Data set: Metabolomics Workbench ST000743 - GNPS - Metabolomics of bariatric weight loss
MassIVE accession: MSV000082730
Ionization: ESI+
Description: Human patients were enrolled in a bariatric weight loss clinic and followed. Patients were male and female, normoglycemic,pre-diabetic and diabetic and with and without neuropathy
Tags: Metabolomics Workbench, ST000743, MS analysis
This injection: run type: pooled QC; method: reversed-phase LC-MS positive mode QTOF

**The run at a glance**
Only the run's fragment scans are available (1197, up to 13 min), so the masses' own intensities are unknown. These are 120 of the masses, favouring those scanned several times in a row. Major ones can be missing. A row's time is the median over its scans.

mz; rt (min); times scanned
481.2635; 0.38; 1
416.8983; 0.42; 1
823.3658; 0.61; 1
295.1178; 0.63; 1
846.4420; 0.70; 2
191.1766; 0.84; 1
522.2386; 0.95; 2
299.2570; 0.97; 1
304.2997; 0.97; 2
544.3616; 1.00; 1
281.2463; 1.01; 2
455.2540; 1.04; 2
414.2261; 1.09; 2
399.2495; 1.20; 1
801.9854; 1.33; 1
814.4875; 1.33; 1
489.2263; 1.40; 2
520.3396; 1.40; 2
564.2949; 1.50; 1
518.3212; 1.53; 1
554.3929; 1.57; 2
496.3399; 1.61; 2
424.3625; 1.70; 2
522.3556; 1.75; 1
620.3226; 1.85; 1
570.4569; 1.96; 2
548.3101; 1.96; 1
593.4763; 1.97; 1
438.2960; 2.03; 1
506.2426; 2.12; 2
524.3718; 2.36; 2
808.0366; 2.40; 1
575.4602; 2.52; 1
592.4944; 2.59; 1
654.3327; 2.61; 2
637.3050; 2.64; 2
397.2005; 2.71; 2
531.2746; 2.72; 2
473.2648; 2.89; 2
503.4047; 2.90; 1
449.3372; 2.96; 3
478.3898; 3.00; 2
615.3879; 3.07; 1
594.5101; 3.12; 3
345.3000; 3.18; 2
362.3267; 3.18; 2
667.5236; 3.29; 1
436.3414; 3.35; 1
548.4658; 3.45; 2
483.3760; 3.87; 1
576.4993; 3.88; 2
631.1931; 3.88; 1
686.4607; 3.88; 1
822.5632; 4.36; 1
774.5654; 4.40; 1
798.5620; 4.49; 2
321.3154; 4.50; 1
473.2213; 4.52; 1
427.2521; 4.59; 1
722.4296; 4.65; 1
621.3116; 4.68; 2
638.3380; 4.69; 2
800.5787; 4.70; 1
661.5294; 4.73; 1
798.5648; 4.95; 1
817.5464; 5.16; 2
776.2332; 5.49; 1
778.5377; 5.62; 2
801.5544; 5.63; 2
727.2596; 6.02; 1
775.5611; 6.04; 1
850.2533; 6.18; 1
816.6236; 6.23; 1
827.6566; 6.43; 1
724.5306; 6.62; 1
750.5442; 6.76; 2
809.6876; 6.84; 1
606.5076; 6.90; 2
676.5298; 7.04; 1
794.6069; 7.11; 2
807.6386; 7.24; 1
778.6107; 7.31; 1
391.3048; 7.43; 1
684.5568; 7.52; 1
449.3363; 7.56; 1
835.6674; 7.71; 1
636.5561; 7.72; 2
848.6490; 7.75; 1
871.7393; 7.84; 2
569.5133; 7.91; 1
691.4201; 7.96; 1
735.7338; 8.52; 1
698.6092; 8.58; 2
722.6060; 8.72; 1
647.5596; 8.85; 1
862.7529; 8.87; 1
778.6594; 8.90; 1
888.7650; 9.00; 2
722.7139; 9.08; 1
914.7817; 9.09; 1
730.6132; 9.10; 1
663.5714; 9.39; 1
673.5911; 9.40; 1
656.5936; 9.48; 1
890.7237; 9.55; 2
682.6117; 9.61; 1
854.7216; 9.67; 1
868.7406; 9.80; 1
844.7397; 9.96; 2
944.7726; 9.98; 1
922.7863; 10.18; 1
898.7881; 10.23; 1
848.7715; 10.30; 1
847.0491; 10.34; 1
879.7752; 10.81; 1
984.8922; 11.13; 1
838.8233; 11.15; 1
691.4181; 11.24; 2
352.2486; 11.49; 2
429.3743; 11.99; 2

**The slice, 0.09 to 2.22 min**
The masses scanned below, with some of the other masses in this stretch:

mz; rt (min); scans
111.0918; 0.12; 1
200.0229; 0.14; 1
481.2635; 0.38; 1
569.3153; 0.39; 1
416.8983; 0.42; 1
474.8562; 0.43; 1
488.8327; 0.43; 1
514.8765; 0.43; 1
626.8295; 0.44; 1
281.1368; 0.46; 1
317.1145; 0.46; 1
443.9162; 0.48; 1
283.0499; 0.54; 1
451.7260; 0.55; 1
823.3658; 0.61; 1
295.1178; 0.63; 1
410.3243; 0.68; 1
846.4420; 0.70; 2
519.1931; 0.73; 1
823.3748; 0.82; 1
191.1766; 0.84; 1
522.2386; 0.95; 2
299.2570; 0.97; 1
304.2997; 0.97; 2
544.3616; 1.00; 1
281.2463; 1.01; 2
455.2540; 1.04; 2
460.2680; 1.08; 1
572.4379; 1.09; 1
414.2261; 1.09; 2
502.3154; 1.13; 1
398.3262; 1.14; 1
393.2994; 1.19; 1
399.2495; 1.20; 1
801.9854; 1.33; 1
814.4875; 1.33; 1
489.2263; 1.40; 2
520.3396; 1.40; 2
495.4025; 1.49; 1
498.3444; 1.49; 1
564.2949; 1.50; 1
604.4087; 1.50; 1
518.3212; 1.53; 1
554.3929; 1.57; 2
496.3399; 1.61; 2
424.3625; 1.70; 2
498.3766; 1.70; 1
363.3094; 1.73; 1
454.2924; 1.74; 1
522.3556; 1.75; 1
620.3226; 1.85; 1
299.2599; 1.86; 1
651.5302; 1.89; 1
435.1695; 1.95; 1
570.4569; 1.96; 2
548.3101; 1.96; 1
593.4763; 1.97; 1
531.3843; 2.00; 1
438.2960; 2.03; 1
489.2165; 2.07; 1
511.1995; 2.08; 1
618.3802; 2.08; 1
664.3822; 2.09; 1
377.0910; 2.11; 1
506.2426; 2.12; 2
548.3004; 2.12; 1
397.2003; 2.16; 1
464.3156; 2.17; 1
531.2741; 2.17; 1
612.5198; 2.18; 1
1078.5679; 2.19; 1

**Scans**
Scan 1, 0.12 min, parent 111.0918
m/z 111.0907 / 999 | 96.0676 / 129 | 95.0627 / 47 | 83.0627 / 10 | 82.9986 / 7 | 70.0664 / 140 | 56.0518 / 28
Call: Ion formula probably C6H11N2+. This spectrum alone may not be enough to confirm it.

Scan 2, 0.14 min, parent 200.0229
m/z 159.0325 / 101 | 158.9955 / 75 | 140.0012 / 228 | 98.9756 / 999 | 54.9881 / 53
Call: Reads as calcium adduct ion (CaC6H10NO4+).

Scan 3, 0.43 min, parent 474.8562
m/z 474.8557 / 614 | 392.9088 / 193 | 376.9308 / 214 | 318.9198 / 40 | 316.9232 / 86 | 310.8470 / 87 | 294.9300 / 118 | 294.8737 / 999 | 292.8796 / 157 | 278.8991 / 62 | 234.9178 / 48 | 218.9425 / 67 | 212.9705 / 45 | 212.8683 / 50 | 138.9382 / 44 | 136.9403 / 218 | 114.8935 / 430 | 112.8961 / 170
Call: Reads as inorganic or metal-containing ion.

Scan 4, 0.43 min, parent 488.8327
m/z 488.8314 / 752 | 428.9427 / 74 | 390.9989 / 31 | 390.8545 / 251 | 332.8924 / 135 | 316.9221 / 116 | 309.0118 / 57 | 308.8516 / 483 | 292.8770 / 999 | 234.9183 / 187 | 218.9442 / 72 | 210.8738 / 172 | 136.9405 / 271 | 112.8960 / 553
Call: Reads as inorganic or metal-containing ion.

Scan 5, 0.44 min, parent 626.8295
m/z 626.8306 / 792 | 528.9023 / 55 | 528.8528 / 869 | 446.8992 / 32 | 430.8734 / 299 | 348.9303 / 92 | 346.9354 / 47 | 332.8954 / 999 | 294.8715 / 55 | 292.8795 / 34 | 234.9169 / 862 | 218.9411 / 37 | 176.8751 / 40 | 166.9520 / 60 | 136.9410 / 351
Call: Reads as inorganic or metal-containing ion.

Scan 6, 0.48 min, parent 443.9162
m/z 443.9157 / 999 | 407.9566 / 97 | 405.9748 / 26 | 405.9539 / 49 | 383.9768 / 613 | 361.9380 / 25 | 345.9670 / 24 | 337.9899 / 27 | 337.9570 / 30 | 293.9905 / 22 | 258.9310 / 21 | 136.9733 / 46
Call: Reads as inorganic or metal-containing ion.

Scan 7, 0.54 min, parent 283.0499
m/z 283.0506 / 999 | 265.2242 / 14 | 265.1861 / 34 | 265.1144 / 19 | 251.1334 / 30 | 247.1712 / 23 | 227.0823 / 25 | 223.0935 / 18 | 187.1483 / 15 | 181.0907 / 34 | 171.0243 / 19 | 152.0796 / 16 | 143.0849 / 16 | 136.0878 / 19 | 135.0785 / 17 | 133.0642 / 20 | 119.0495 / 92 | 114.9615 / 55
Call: No confident match or formula.

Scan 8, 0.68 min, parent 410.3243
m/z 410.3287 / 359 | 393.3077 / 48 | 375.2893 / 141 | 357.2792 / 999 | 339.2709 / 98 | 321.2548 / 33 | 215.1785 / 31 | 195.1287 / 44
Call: Tentatively Deoxycholic acid, CC(CCC(=O)O)C1CCC2C3CCC4CC(O)CCC4(C)C3CC(O)C12C or a related isomer (C24H40O4, [M+NH4]+). Class: Steroids and steroid derivatives. This scan alone may not settle the call.
Possible structures for C24H40O4 [M+NH4]+ (probability):
0.30 Deoxycholic acid, CC(CCC(=O)O)C1CCC2C3CCC4CC(O)CCC4(C)C3CC(O)C12C
0.06 ChenoDeoxyCholic acid, CC(CCC(=O)O)C1CCC2C3C(O)CC4CC(O)CCC4(C)C3CCC12C
0.06 Hyodeoxycholic acid, CC(CCC(=O)O)C1CCC2C3CC(O)C4CC(O)CCC4(C)C3CCC12C
0.04 CC(CCC(=O)O)C1CCC2C3CCC4CC(O)CCC4(C)C3C(O)CC12C
0.03 1beta,3alpha-Dihydroxy-5beta-cholan-24-oic Acid, CC(CCC(=O)O)C1CCC2C3CCC4CC(O)CC(O)C4(C)C3CCC12C
0.51 not listed
Annotated peaks:
357.2792 = C24H37O2+
375.2893 = C24H39O3+
410.3287 = C24H44NO4+ (precursor)

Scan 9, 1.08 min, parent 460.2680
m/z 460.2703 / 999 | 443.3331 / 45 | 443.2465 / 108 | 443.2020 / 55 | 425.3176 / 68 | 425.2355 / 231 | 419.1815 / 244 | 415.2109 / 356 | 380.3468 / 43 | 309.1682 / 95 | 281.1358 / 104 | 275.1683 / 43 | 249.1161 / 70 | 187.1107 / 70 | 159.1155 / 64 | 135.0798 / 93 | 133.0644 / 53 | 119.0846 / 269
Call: Ion formula probably C26H38NO6+. This scan alone may not settle the call.

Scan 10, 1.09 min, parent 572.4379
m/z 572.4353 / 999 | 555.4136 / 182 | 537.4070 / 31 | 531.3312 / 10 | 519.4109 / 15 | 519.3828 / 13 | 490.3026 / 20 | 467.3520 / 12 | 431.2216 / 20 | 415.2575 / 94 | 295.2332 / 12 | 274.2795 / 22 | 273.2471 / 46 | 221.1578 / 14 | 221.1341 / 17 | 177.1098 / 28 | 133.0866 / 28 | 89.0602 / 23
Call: Fragments with one fitting formula: 133.0866 C6H13O3+, 89.0602 C4H9O2+. Often a marker: 133.0866 (polyethylene glycol unit); isomers are possible.

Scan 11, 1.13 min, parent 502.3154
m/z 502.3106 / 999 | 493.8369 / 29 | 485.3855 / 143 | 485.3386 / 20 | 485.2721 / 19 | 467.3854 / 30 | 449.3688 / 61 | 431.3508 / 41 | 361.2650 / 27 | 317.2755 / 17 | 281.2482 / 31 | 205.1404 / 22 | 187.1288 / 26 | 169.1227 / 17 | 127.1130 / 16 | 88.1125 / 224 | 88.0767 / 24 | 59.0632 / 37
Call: Fragments with one fitting formula: 169.1227 C10H17O2+, 88.1125 C5H14N+.

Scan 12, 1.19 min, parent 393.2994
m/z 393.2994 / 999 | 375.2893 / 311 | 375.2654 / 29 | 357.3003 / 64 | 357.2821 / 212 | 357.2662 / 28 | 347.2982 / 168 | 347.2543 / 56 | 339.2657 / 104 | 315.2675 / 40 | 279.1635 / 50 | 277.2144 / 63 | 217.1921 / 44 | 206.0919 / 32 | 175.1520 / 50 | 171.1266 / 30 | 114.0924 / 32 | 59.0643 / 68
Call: Ion formula probably C24H41O4+.

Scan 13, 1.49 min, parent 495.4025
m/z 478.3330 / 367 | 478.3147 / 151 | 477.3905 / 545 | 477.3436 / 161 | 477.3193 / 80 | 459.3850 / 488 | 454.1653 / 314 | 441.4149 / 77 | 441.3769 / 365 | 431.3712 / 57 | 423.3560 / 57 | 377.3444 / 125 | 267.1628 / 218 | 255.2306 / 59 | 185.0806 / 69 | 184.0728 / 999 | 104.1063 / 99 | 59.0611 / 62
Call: Neutral losses: H2O to 477.3905. Fragments with one fitting formula: 104.1063 C5H14NO+, 59.0611 C2H7N2+.

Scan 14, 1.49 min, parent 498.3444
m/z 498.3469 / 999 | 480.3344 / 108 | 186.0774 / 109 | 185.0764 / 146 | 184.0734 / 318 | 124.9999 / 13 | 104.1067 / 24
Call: Ion formula probably C24H51NO7P+. The selected precursor is its M+2 isotope peak.

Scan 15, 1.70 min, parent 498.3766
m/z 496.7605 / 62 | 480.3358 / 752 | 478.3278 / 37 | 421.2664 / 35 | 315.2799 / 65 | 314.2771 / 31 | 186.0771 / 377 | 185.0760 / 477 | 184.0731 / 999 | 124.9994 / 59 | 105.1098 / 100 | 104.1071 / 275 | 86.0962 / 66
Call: Fragments with one fitting formula: 104.1071 C5H14NO+, 86.0962 C5H12N+. Often a marker: 104.1071 (choline); isomers are possible.

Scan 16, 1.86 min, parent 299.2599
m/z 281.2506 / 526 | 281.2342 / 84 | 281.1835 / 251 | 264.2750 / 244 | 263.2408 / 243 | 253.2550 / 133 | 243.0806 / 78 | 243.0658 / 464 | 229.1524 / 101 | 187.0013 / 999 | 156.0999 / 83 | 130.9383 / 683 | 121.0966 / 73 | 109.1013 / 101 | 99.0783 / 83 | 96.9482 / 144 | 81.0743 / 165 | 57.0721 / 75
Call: Neutral losses: CH2O2 to 253.2550. Fragments with one fitting formula: 109.1013 C8H13+.

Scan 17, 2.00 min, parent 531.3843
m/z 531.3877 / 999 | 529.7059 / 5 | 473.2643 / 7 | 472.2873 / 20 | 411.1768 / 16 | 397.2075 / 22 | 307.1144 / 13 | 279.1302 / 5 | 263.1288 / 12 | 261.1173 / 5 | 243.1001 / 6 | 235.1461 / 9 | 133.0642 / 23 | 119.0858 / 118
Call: Likely formula C27H56O8 ([M+Na]+, ion C27H56NaO8+). Class: Organooxygen compounds. Another ion of the same compound would help confirm this.
Annotated peaks:
119.0858 = C9H11+
133.0642 = C9H9O+
531.3877 = C27H56NaO8+ (precursor)

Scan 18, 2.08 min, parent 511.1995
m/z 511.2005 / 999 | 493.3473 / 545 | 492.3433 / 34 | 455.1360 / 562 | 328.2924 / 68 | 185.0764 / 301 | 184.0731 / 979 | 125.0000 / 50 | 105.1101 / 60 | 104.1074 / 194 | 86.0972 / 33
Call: Neutral losses: C4H8 to 455.1360. Fragments with one fitting formula: 104.1074 C5H14NO+. Often a marker: 104.1074 (choline); isomers are possible.

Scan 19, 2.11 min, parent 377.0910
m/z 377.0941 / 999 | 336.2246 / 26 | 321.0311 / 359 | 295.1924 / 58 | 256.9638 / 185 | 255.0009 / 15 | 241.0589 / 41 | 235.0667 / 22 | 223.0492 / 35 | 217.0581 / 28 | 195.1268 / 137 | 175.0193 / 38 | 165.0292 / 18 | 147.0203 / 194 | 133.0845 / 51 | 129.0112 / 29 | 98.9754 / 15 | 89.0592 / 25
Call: Reads as iron adduct ion (FeC17H23NO5+).

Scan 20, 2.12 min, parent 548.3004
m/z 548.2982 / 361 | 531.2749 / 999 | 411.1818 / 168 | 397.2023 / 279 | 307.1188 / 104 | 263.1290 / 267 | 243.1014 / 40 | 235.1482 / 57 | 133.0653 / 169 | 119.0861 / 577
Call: Likely formula C33H38O6 ([M+NH4]+, ion C33H42NO6+).
Annotated peaks:
119.0861 = C9H11+
133.0653 = C9H9O+
235.1482 = C18H19+
263.1290 = C15H19O4+
307.1188 = C16H19O6+
397.2023 = C24H29O5+
411.1818 = C24H27O6+
531.2749 = C33H39O6+
548.2982 = C33H42NO6+ (precursor)

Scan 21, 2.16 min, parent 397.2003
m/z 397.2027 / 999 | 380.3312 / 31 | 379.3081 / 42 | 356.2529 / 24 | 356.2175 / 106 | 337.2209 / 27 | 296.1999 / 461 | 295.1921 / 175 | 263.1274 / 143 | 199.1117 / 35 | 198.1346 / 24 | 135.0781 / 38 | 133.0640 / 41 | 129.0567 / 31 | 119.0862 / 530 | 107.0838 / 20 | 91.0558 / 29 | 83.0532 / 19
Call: Ion formula probably C24H29O5+. This scan alone may not settle the call.

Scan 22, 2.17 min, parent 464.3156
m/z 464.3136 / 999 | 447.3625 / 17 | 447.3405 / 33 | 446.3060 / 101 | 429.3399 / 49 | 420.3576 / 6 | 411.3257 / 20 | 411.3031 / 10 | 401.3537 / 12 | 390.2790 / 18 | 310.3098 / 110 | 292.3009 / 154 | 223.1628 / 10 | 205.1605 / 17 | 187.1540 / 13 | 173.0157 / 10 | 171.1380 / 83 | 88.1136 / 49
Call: Candidate ion formulas, none certain: C30H42NO3+, score 0.88. Under C30H42NO3+: fragment formulas: 446.3060 C30H40NO2+, 390.2790 C27H36NO+, 171.1380 C10H19O2+. Neutral losses: H2O to 446.3060.

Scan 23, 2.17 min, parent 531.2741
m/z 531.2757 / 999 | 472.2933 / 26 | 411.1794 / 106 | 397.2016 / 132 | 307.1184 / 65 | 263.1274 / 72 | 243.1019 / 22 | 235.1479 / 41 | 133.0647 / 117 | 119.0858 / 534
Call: Appears at about the same time as scan 20, and the two masses fit one molecule, C33H38O6, as [M+NH4]+ there and [M+H]+ here. So this ion is probably C33H39O6+.
Annotated peaks:
119.0858 = C9H11+
133.0647 = C9H9O+
235.1479 = C18H19+
243.1019 = C15H15O3+
263.1274 = C15H19O4+
307.1184 = C16H19O6+
397.2016 = C24H29O5+
411.1794 = C24H27O6+
531.2757 = C33H39O6+ (precursor)

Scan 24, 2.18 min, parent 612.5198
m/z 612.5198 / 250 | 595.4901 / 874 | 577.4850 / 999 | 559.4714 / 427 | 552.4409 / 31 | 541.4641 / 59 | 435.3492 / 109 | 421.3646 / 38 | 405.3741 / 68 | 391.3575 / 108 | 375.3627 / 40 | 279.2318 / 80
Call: Likely formula C36H66O6 ([M+NH4]+, ion C36H70NO6+).
Annotated peaks:
279.2318 = C18H31O2+
391.3575 = C26H47O2+
405.3741 = C27H49O2+
541.4641 = C36H61O3+
559.4714 = C36H63O4+
577.4850 = C36H65O5+
612.5198 = C36H70NO6+ (precursor)

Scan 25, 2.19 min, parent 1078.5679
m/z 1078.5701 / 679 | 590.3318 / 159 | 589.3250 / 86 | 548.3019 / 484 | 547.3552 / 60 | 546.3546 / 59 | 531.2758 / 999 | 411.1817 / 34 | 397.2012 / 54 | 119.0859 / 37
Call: Elutes with scan 20, and together they fit one molecule, C33H38O6, as [M+NH4]+ there and [2M+NH4]+ here. The ion is then C66H80NO12+.

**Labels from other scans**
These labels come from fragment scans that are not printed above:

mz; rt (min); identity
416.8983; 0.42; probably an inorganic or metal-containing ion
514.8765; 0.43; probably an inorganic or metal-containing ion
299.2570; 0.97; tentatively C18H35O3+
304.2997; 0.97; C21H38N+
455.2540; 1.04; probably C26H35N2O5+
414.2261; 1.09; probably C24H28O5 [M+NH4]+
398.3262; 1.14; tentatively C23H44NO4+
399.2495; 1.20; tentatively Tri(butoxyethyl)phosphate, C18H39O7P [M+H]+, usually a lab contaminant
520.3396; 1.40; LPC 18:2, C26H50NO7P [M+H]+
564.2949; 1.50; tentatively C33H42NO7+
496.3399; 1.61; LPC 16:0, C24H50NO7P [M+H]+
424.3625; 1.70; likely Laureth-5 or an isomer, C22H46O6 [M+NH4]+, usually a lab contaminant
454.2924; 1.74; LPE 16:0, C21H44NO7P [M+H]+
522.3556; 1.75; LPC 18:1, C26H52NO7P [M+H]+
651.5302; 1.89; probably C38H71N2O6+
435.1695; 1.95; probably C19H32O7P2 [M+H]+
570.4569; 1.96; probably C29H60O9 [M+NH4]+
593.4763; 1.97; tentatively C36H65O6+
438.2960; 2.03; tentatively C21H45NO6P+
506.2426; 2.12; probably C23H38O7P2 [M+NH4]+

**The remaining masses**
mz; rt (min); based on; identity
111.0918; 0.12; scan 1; tentatively C6H11N2+
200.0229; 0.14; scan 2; probably a calcium adduct ion
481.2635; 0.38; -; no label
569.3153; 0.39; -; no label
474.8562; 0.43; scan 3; probably an inorganic or metal-containing ion
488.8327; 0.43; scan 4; probably an inorganic or metal-containing ion
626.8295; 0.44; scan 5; probably an inorganic or metal-containing ion
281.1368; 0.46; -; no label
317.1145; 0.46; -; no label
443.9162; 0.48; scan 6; probably an inorganic or metal-containing ion
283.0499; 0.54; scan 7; no label
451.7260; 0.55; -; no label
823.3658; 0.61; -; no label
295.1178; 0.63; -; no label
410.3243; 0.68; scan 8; tentatively Deoxycholic acid or an isomer, C24H40O4 [M+NH4]+
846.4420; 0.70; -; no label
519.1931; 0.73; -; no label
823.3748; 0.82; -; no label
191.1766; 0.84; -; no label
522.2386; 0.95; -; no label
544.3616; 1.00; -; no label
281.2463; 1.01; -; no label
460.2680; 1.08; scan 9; tentatively C26H38NO6+
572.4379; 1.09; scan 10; no label
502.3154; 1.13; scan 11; no label
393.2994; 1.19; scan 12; tentatively C24H41O4+
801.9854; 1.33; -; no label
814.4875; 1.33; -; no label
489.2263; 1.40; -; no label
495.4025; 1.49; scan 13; no label
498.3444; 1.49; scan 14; perhaps an isotope peak of C24H51NO7P+
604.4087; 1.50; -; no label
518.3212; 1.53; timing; probably [M+Na]+ of the molecule that gives 496.3399 (LPC 16:0)
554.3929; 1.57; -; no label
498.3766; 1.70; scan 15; no label
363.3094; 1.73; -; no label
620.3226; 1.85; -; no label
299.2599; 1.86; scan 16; no label
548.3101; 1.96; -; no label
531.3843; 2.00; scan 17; probably C27H56O8 [M+Na]+
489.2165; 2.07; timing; probably [M+H]+ of the molecule that gives 506.2426 (C23H38O7P2)
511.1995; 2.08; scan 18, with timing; probably [M+Na]+ of the molecule that gives 506.2426 (C23H38O7P2)
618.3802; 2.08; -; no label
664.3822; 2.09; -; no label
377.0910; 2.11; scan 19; probably an iron adduct ion
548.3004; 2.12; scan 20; probably C33H38O6 [M+NH4]+
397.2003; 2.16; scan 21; tentatively C24H29O5+
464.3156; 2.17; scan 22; no label
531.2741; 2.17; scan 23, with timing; probably [M+H]+ of the molecule that gives 548.3004 (C33H38O6)
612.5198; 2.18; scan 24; probably C36H66O6 [M+NH4]+
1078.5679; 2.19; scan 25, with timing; probably [2M+NH4]+ of the molecule that gives 548.3004 (C33H38O6)

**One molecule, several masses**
- At 1.61 min, 2 masses probably come from one molecule, LPC 16:0 (C24H50NO7P): 496.3399 [M+H]+ and 518.3212 [M+Na]+.
- At 2.12 min, 3 masses probably come from one molecule, C23H38O7P2: 506.2426 [M+NH4]+, 489.2165 [M+H]+ and 511.1995 [M+Na]+.
- At 2.12 min, 3 masses probably come from one molecule, C33H38O6: 548.3004 [M+NH4]+, 531.2741 [M+H]+ and 1078.5679 [2M+NH4]+.